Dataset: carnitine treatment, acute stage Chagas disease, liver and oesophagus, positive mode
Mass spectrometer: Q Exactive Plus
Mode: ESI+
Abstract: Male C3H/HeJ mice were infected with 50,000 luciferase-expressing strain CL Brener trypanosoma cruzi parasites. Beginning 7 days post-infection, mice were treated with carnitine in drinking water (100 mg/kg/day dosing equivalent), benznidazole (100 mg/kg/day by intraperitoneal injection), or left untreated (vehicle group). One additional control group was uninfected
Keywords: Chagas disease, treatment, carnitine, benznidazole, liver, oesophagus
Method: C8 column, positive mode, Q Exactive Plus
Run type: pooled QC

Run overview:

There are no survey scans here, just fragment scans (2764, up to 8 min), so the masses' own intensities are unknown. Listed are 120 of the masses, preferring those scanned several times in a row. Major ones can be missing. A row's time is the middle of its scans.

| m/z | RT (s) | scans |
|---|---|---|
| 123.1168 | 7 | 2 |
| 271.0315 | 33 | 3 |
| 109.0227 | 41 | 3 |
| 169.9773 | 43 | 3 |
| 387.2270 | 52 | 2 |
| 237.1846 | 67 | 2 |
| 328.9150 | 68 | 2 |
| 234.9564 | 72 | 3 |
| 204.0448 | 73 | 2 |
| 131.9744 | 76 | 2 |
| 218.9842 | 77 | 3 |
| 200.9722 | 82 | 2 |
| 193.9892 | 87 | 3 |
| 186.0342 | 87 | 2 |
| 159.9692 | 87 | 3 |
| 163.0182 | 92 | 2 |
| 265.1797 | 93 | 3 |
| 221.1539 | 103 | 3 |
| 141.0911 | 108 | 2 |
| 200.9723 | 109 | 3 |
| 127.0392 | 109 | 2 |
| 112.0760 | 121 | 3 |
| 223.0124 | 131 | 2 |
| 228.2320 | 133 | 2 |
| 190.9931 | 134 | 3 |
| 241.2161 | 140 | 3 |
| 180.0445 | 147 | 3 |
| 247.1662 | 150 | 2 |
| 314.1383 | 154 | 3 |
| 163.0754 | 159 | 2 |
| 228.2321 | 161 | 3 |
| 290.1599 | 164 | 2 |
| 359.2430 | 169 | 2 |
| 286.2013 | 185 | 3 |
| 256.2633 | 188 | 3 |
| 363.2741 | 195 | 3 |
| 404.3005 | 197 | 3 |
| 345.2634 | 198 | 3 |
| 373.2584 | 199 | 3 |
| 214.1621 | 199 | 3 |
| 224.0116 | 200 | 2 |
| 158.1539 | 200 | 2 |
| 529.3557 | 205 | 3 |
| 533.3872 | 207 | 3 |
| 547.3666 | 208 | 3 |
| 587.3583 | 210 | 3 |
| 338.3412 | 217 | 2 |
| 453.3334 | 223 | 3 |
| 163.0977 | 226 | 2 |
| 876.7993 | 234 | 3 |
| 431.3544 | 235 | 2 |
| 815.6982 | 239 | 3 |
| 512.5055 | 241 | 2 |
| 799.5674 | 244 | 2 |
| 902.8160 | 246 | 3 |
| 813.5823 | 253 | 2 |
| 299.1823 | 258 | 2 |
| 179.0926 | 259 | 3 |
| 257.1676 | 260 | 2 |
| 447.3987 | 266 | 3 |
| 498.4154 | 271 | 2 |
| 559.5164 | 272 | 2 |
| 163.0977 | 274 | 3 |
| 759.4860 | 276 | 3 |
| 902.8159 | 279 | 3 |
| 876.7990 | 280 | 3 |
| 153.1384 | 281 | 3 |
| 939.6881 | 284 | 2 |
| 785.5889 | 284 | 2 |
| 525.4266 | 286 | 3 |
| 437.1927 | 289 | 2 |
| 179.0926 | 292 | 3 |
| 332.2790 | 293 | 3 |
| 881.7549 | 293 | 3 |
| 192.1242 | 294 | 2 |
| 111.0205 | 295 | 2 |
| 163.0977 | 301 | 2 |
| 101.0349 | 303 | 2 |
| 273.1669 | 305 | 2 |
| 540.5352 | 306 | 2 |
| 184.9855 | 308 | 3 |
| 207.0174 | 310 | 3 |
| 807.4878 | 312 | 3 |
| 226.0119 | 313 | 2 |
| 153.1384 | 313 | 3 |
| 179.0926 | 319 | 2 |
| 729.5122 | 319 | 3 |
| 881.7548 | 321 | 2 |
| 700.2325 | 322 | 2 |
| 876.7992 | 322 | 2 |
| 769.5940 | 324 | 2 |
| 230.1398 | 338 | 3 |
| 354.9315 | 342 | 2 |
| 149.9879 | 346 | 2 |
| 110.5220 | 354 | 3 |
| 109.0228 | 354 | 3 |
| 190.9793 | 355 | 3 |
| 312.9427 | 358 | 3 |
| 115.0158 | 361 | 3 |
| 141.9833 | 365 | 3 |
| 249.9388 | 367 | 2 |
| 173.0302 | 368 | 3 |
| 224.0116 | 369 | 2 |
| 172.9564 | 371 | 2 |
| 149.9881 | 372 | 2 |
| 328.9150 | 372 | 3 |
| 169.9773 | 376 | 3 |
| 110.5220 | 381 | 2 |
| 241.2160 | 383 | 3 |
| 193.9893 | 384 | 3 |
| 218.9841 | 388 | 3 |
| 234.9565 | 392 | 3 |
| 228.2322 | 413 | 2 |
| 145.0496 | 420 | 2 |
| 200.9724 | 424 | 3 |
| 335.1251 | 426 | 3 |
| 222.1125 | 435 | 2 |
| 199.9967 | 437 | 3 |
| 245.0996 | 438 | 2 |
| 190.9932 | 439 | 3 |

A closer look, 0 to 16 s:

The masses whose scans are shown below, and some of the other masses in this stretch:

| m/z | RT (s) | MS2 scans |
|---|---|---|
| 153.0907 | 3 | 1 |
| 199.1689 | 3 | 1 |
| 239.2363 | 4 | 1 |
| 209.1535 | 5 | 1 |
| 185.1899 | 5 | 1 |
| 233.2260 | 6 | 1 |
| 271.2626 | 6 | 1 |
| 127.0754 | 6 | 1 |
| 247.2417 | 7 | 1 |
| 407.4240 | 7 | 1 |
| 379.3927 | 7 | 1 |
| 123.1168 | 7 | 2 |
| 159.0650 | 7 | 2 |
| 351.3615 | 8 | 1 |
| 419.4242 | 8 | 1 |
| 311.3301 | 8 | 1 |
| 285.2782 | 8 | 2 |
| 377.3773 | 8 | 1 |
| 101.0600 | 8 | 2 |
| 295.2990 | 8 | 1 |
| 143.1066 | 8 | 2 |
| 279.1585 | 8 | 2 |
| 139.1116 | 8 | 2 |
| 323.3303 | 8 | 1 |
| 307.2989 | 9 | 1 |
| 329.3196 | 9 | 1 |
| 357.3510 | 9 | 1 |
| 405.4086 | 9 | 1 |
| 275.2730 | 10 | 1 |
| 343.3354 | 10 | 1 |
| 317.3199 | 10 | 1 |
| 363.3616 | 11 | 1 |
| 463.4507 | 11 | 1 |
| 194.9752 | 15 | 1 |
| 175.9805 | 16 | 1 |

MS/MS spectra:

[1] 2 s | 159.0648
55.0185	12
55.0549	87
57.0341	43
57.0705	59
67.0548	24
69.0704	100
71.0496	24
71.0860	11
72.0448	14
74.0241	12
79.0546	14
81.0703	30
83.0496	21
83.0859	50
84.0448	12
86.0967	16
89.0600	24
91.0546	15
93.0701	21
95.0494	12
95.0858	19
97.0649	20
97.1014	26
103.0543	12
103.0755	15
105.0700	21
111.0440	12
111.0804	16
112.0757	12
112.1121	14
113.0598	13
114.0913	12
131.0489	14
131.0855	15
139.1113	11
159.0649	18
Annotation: The ion is best explained as C7H11O4+.
Annotated peaks: 55.0185: C3H3O+; 55.0549: C4H7+; 57.0341: C3H5O+; 57.0705: C4H9+; 67.0548: C5H7+ loss of C2H4O4; 69.0704: C5H9+ loss of C2H2O4; 71.0496: C4H7O+ loss of C3H4O3; 71.0860: C5H11+ loss of C2O4; 79.0546: C6H7+ loss of CH4O4; 81.0703: C6H9+ loss of CH2O4; 83.0496: C5H7O+ loss of C2H4O3; 89.0600: C4H9O2+ loss of C3H2O2; 95.0494: C6H7O+ loss of CH2O2 + H2O; 97.0649: C6H9O+ loss of CH2O3; 103.0755: C5H11O2+ loss of C2O2; 111.0440: C6H7O2+ loss of CH4O2; 113.0598: C6H9O2+ loss of CH2O2; 159.0649: precursor

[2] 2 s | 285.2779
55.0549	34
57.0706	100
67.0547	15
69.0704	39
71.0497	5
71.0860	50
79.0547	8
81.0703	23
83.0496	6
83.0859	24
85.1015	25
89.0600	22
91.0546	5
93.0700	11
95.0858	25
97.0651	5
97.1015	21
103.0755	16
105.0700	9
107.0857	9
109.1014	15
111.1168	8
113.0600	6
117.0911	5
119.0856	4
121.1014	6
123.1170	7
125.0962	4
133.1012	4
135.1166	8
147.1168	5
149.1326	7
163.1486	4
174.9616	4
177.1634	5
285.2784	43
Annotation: [M+H]+ of C18H36O2; a weak lead is stearic acid, CCCCCCCCCCCCCCCCCC(=O)O or something close to it. Class: Fatty Acyls.
Annotated peaks: 55.0549: C4H7+; 57.0706: C4H9+; 67.0547: C5H7+; 69.0704: C5H9+; 71.0497: C4H7O+; 71.0860: C5H11+; 79.0547: C6H7+; 81.0703: C6H9+; 83.0496: C5H7O+; 83.0859: C6H11+; 85.1015: C6H13+; 93.0700: C7H9+; 95.0858: C7H11+; 97.0651: C6H9O+; 97.1015: C7H13+; 103.0755: C5H11O2+; 107.0857: C8H11+; 109.1014: C8H13+; 111.1168: C8H15+; 117.0911: C6H13O2+; 121.1014: C9H13+; 123.1170: C9H15+; 125.0962: C8H13O+; 135.1166: C10H15+; 149.1326: C11H17+; 285.2784: precursor

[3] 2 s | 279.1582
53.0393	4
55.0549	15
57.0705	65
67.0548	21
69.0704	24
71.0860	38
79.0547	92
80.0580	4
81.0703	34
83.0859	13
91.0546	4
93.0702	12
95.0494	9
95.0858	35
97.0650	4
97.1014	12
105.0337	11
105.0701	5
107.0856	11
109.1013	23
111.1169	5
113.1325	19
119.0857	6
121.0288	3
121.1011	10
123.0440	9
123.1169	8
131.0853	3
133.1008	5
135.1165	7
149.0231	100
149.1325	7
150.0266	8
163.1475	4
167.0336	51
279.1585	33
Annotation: C16H23O4+; most likely C16H22O4 as [M+H]+. No structure assigned. Class: Benzene and substituted derivatives.
Annotated peaks: 55.0549: C4H7+; 57.0705: C4H9+; 67.0548: C5H7+; 69.0704: C5H9+; 71.0860: C5H11+; 79.0547: C6H7+; 81.0703: C6H9+; 83.0859: C6H11+; 91.0546: C7H7+; 93.0702: C7H9+; 95.0494: C6H7O+; 95.0858: C7H11+; 97.0650: C6H9O+; 97.1014: C7H13+; 105.0337: C7H5O+; 105.0701: C8H9+; 107.0856: C8H11+; 109.1013: C8H13+; 111.1169: C8H15+; 113.1325: C8H17+; 119.0857: C9H11+; 121.1011: C9H13+; 123.0440: C7H7O2+; 123.1169: C9H15+; 133.1008: C10H13+; 135.1165: C10H15+; 149.0231: C8H5O3+; 149.1325: C11H17+; 163.1475: C12H19+; 167.0336: C8H7O4+; 279.1585: precursor

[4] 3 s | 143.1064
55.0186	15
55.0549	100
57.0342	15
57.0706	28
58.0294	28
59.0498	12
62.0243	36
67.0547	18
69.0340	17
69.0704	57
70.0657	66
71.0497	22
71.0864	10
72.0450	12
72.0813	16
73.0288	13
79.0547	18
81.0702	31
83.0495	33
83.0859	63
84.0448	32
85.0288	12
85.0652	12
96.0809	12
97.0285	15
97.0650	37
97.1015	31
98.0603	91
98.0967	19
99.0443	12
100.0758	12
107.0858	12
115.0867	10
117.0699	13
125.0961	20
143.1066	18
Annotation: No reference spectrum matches. No formula scored well. Mass differences fit H2O to 125.0961, CH2O2 to 97.1015, C2H6O to 97.0650, C2H4O2 to 83.0859. Small ions: 125.0961 C8H13O+, 115.0867 C5H11N2O+, 100.0758 C5H10NO+, 99.0443 C5H7O2+, 98.0967 C6H12N+, 98.0603 C5H8NO+, 97.1015 C7H13+, 97.0650 C6H9O+, 96.0809 C6H10N+, 85.0652 C5H9O+, 85.0288 C4H5O2+, 84.0448 C4H6NO+, 83.0859 C6H11+, 83.0495 C5H7O+, 81.0702 C6H9+, 73.0288 C3H5O2+, 72.0813 C4H10N+, 72.0450 C3H6NO+, 71.0497 C4H7O+, 70.0657 C4H8N+, 69.0704 C5H9+, 69.0340 C4H5O+, 67.0547 C5H7+, 59.0498 C3H7O+, 57.0706 C4H9+, 57.0342 C3H5O+, 55.0549 C4H7+, 55.0186 C3H3O+. Possible markers: 84.0448 (glutamate or glutamine fragment), 70.0657 (proline immonium).

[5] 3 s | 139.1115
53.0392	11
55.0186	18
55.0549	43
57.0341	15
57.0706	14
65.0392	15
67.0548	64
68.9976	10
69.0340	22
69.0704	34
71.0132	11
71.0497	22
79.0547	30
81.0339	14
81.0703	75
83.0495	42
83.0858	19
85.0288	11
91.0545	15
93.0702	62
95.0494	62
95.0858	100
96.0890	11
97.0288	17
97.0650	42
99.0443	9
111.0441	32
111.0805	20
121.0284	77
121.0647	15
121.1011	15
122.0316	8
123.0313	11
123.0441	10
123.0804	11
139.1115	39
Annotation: Ion formula C9H15O+; adduct and structure open.
Possible structures for C9H14O [M+H]+ (probability): 2,4-Nonadienal, CCCCC=CC=CC=O: 0.25; none of these: 0.75
Annotated peaks: 53.0392: C4H5+ loss of C5H10O; 55.0186: C3H3O+ loss of C6H12; 55.0549: C4H7+ loss of C5H8O; 57.0341: C3H5O+ loss of C6H10; 57.0706: C4H9+ loss of C5H6O; 65.0392: C5H5+ loss of C4H10O; 67.0548: C5H7+ loss of C4H8O; 69.0340: C4H5O+ loss of C5H10; 69.0704: C5H9+ loss of C4H6O; 71.0497: C4H7O+ loss of C5H8; 79.0547: C6H7+ loss of C3H8O; 81.0339: C5H5O+ loss of C4H10; 81.0703: C6H9+ loss of C3H6O; 83.0495: C5H7O+ loss of C4H8; 83.0858: C6H11+ loss of C3H4O; 91.0545: C7H7+; 93.0702: C7H9+ loss of C2H6O; 95.0494: C6H7O+ loss of C3H8; 95.0858: C7H11+ loss of C2H4O; 97.0650: C6H9O+ loss of C3H6; 111.0805: C7H11O+ loss of C2H4; 121.1011: C9H13+ loss of H2O; 123.0804: C8H11O+ loss of CH4; 139.1115: precursor

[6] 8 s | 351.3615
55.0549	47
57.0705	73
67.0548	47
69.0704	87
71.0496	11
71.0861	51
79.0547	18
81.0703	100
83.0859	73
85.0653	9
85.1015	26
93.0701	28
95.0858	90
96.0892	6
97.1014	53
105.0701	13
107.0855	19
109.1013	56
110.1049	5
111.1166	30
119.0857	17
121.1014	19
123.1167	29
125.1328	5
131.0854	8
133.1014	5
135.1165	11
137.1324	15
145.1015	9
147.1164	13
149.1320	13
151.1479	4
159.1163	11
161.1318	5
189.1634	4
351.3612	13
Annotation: Best ion formula, uncertain: C24H47O+.
Annotated peaks: 55.0549: C4H7+; 57.0705: C4H9+; 67.0548: C5H7+; 69.0704: C5H9+; 71.0496: C4H7O+; 71.0861: C5H11+; 79.0547: C6H7+; 81.0703: C6H9+; 83.0859: C6H11+; 85.0653: C5H9O+; 85.1015: C6H13+; 93.0701: C7H9+; 95.0858: C7H11+; 97.1014: C7H13+; 107.0855: C8H11+; 109.1013: C8H13+; 111.1166: C8H15+; 121.1014: C9H13+; 123.1167: C9H15+; 125.1328: C9H17+; 135.1165: C10H15+; 137.1324: C10H17+; 149.1320: C11H17+; 151.1479: C11H19+; 351.3612: precursor

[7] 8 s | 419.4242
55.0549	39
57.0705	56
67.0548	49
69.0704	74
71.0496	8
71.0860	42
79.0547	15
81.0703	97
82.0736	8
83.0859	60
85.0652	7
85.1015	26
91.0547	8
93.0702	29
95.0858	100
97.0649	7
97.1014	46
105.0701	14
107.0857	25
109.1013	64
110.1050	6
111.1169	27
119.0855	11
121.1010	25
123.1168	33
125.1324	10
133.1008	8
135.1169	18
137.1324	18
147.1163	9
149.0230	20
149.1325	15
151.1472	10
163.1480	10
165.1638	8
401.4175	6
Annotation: Ion formula C29H55O+; adduct and structure open.
Annotated peaks: 55.0549: C4H7+; 57.0705: C4H9+; 67.0548: C5H7+; 69.0704: C5H9+; 71.0496: C4H7O+; 71.0860: C5H11+; 79.0547: C6H7+; 81.0703: C6H9+; 83.0859: C6H11+; 85.0652: C5H9O+; 85.1015: C6H13+; 91.0547: C7H7+; 93.0702: C7H9+; 95.0858: C7H11+; 97.0649: C6H9O+; 97.1014: C7H13+; 105.0701: C8H9+; 107.0857: C8H11+; 109.1013: C8H13+; 111.1169: C8H15+; 119.0855: C9H11+; 121.1010: C9H13+; 123.1168: C9H15+; 125.1324: C9H17+; 133.1008: C10H13+; 135.1169: C10H15+; 137.1324: C10H17+; 147.1163: C11H15+; 149.1325: C11H17+; 151.1472: C11H19+; 163.1480: C12H19+; 165.1638: C12H21+

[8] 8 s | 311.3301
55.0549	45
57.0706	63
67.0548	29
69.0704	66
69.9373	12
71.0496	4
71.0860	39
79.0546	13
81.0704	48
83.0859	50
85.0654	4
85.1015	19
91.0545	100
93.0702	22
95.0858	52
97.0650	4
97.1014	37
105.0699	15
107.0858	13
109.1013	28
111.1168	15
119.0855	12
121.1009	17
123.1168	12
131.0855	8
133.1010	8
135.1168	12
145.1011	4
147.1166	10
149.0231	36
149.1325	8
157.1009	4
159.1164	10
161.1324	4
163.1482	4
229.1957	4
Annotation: Best ion formula, uncertain: C21H43O+.
Possible structures for C21H42O [M+H]+ (probability): 6Z-Heneicosen-11-ol, CCCCCC=CCCCC(O)CCCCCCCCCC: 0.07; henicos-1-en-10-ol, C=CCCCCCCCC(O)CCCCCCCCCCC: 0.07; 1-ethoxynonadec-9-ene, CCCCCCCCCC=CCCCCCCCCOCC: 0.05; henicos-9-en-11-ol, CCCCCCCCC=CC(O)CCCCCCCCCC (in silico): 0.05; none of these: 0.76
Annotated peaks: 55.0549: C4H7+; 57.0706: C4H9+; 67.0548: C5H7+; 69.0704: C5H9+; 71.0496: C4H7O+; 71.0860: C5H11+; 81.0704: C6H9+; 83.0859: C6H11+; 85.0654: C5H9O+; 85.1015: C6H13+; 95.0858: C7H11+; 97.1014: C7H13+; 109.1013: C8H13+; 111.1168: C8H15+; 123.1168: C9H15+

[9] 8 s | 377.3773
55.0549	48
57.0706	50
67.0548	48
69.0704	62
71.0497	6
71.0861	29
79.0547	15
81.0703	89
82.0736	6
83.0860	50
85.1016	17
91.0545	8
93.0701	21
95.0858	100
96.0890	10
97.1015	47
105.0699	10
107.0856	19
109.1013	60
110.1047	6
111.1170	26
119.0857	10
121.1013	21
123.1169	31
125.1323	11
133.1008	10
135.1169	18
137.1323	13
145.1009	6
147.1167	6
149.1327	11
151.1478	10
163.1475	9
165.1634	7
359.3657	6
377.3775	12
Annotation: Ion formula C26H49O+; adduct and structure open. This ion alone may not settle the call.
Annotated peaks: 55.0549: C4H7+; 57.0706: C4H9+; 67.0548: C5H7+; 69.0704: C5H9+; 71.0497: C4H7O+; 71.0861: C5H11+; 79.0547: C6H7+; 81.0703: C6H9+; 83.0860: C6H11+; 85.1016: C6H13+; 91.0545: C7H7+; 93.0701: C7H9+; 95.0858: C7H11+; 97.1015: C7H13+; 105.0699: C8H9+; 107.0856: C8H11+; 109.1013: C8H13+; 111.1170: C8H15+; 119.0857: C9H11+; 121.1013: C9H13+; 123.1169: C9H15+; 125.1323: C9H17+; 133.1008: C10H13+; 135.1169: C10H15+; 137.1323: C10H17+; 147.1167: C11H15+; 149.1327: C11H17+; 151.1478: C11H19+; 163.1475: C12H19+; 165.1634: C12H21+; 359.3657: C26H47+ loss of H2O; 377.3775: precursor

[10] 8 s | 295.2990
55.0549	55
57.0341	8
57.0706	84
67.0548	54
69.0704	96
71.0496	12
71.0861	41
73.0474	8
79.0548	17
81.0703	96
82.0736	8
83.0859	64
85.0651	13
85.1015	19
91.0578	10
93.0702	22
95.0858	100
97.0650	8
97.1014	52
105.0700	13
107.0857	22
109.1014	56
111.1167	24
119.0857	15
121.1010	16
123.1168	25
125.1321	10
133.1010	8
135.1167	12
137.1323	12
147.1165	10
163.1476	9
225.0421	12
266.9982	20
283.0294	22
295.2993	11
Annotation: Ion formula C20H39O+; adduct and structure open.
Annotated peaks: 55.0549: C4H7+; 57.0341: C3H5O+; 57.0706: C4H9+; 67.0548: C5H7+; 69.0704: C5H9+; 71.0496: C4H7O+; 71.0861: C5H11+; 79.0548: C6H7+; 81.0703: C6H9+; 83.0859: C6H11+; 85.0651: C5H9O+; 85.1015: C6H13+; 93.0702: C7H9+; 95.0858: C7H11+; 97.0650: C6H9O+; 97.1014: C7H13+; 107.0857: C8H11+; 109.1014: C8H13+; 111.1167: C8H15+; 121.1010: C9H13+; 123.1168: C9H15+; 125.1321: C9H17+; 135.1167: C10H15+; 137.1323: C10H17+; 295.2993: precursor

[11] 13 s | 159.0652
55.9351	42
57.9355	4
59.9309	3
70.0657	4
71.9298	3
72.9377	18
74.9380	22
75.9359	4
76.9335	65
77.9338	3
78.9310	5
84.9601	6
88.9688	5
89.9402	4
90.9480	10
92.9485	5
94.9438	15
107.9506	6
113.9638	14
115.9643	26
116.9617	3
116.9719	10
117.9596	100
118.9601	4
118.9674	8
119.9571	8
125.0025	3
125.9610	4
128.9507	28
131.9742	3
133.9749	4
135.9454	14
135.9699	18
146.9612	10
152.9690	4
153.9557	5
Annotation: Best ion formula, uncertain: C7H11O4+. Much of the strong signal is not assigned to this ion.

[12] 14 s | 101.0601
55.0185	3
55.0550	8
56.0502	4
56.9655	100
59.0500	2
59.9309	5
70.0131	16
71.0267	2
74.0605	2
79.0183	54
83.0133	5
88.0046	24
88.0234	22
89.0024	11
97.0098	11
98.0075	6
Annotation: C5H9O2+; most likely C5H8O2 as [M+H]+. No structure assigned. Much of the strong signal is not assigned to this ion.

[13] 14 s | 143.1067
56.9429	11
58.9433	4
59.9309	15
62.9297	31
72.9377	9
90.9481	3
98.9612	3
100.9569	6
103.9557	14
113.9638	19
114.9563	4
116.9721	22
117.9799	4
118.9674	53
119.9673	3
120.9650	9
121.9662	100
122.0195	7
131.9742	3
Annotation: Ion formula C8H15O2+; adduct and structure open. A better scan would help confirm this. Much of the strong signal is not assigned to this ion.

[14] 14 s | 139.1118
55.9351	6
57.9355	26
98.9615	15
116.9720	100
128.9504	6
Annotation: Best ion formula, uncertain: C9H15O+. Much of the strong signal is not assigned to this ion.

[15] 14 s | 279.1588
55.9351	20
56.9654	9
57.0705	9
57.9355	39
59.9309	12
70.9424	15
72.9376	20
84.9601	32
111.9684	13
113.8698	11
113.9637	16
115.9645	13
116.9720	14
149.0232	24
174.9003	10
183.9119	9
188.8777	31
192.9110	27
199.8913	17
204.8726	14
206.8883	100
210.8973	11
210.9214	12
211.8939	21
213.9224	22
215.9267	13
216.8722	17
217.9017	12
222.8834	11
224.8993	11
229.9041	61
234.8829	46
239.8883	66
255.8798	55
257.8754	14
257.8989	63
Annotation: Best ion formula, uncertain: C16H23O4+. Much of the strong signal is not assigned to this ion.

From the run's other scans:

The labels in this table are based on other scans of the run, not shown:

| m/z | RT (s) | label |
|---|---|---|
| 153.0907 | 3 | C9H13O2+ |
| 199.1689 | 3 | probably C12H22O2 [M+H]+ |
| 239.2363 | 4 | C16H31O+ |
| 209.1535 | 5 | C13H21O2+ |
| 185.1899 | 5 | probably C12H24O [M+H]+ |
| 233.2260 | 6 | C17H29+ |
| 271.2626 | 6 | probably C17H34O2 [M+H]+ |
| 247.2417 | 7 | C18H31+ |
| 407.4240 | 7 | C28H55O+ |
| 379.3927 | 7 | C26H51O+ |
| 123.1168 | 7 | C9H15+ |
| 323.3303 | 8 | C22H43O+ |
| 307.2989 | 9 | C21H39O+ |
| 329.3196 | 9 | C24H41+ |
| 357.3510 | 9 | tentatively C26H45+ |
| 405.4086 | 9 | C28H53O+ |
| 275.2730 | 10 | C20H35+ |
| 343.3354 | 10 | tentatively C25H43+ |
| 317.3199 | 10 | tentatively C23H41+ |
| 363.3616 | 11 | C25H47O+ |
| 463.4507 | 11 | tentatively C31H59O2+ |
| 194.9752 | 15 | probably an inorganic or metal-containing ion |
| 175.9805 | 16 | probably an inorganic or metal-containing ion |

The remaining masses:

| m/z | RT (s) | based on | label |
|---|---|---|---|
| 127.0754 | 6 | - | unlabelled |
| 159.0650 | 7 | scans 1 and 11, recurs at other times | C7H11O4+ (perhaps background, or a peak's tail) |
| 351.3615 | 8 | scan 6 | tentatively C24H47O+ |
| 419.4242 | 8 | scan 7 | C29H55O+ |
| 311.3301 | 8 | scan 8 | tentatively C21H43O+ |
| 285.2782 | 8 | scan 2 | tentatively stearic acid or an isomer, C18H36O2 [M+H]+ |
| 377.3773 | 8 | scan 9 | probably C26H49O+ |
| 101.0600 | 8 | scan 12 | probably C5H8O2 [M+H]+ (the spectrum may be mixed) |
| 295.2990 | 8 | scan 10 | C20H39O+ |
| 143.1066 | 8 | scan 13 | probably C8H15O2+ (the spectrum may be mixed) |
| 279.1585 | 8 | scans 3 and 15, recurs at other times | probably C16H22O4 [M+H]+ (perhaps background, or a peak's tail) |
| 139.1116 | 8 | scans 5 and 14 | C9H15O+ |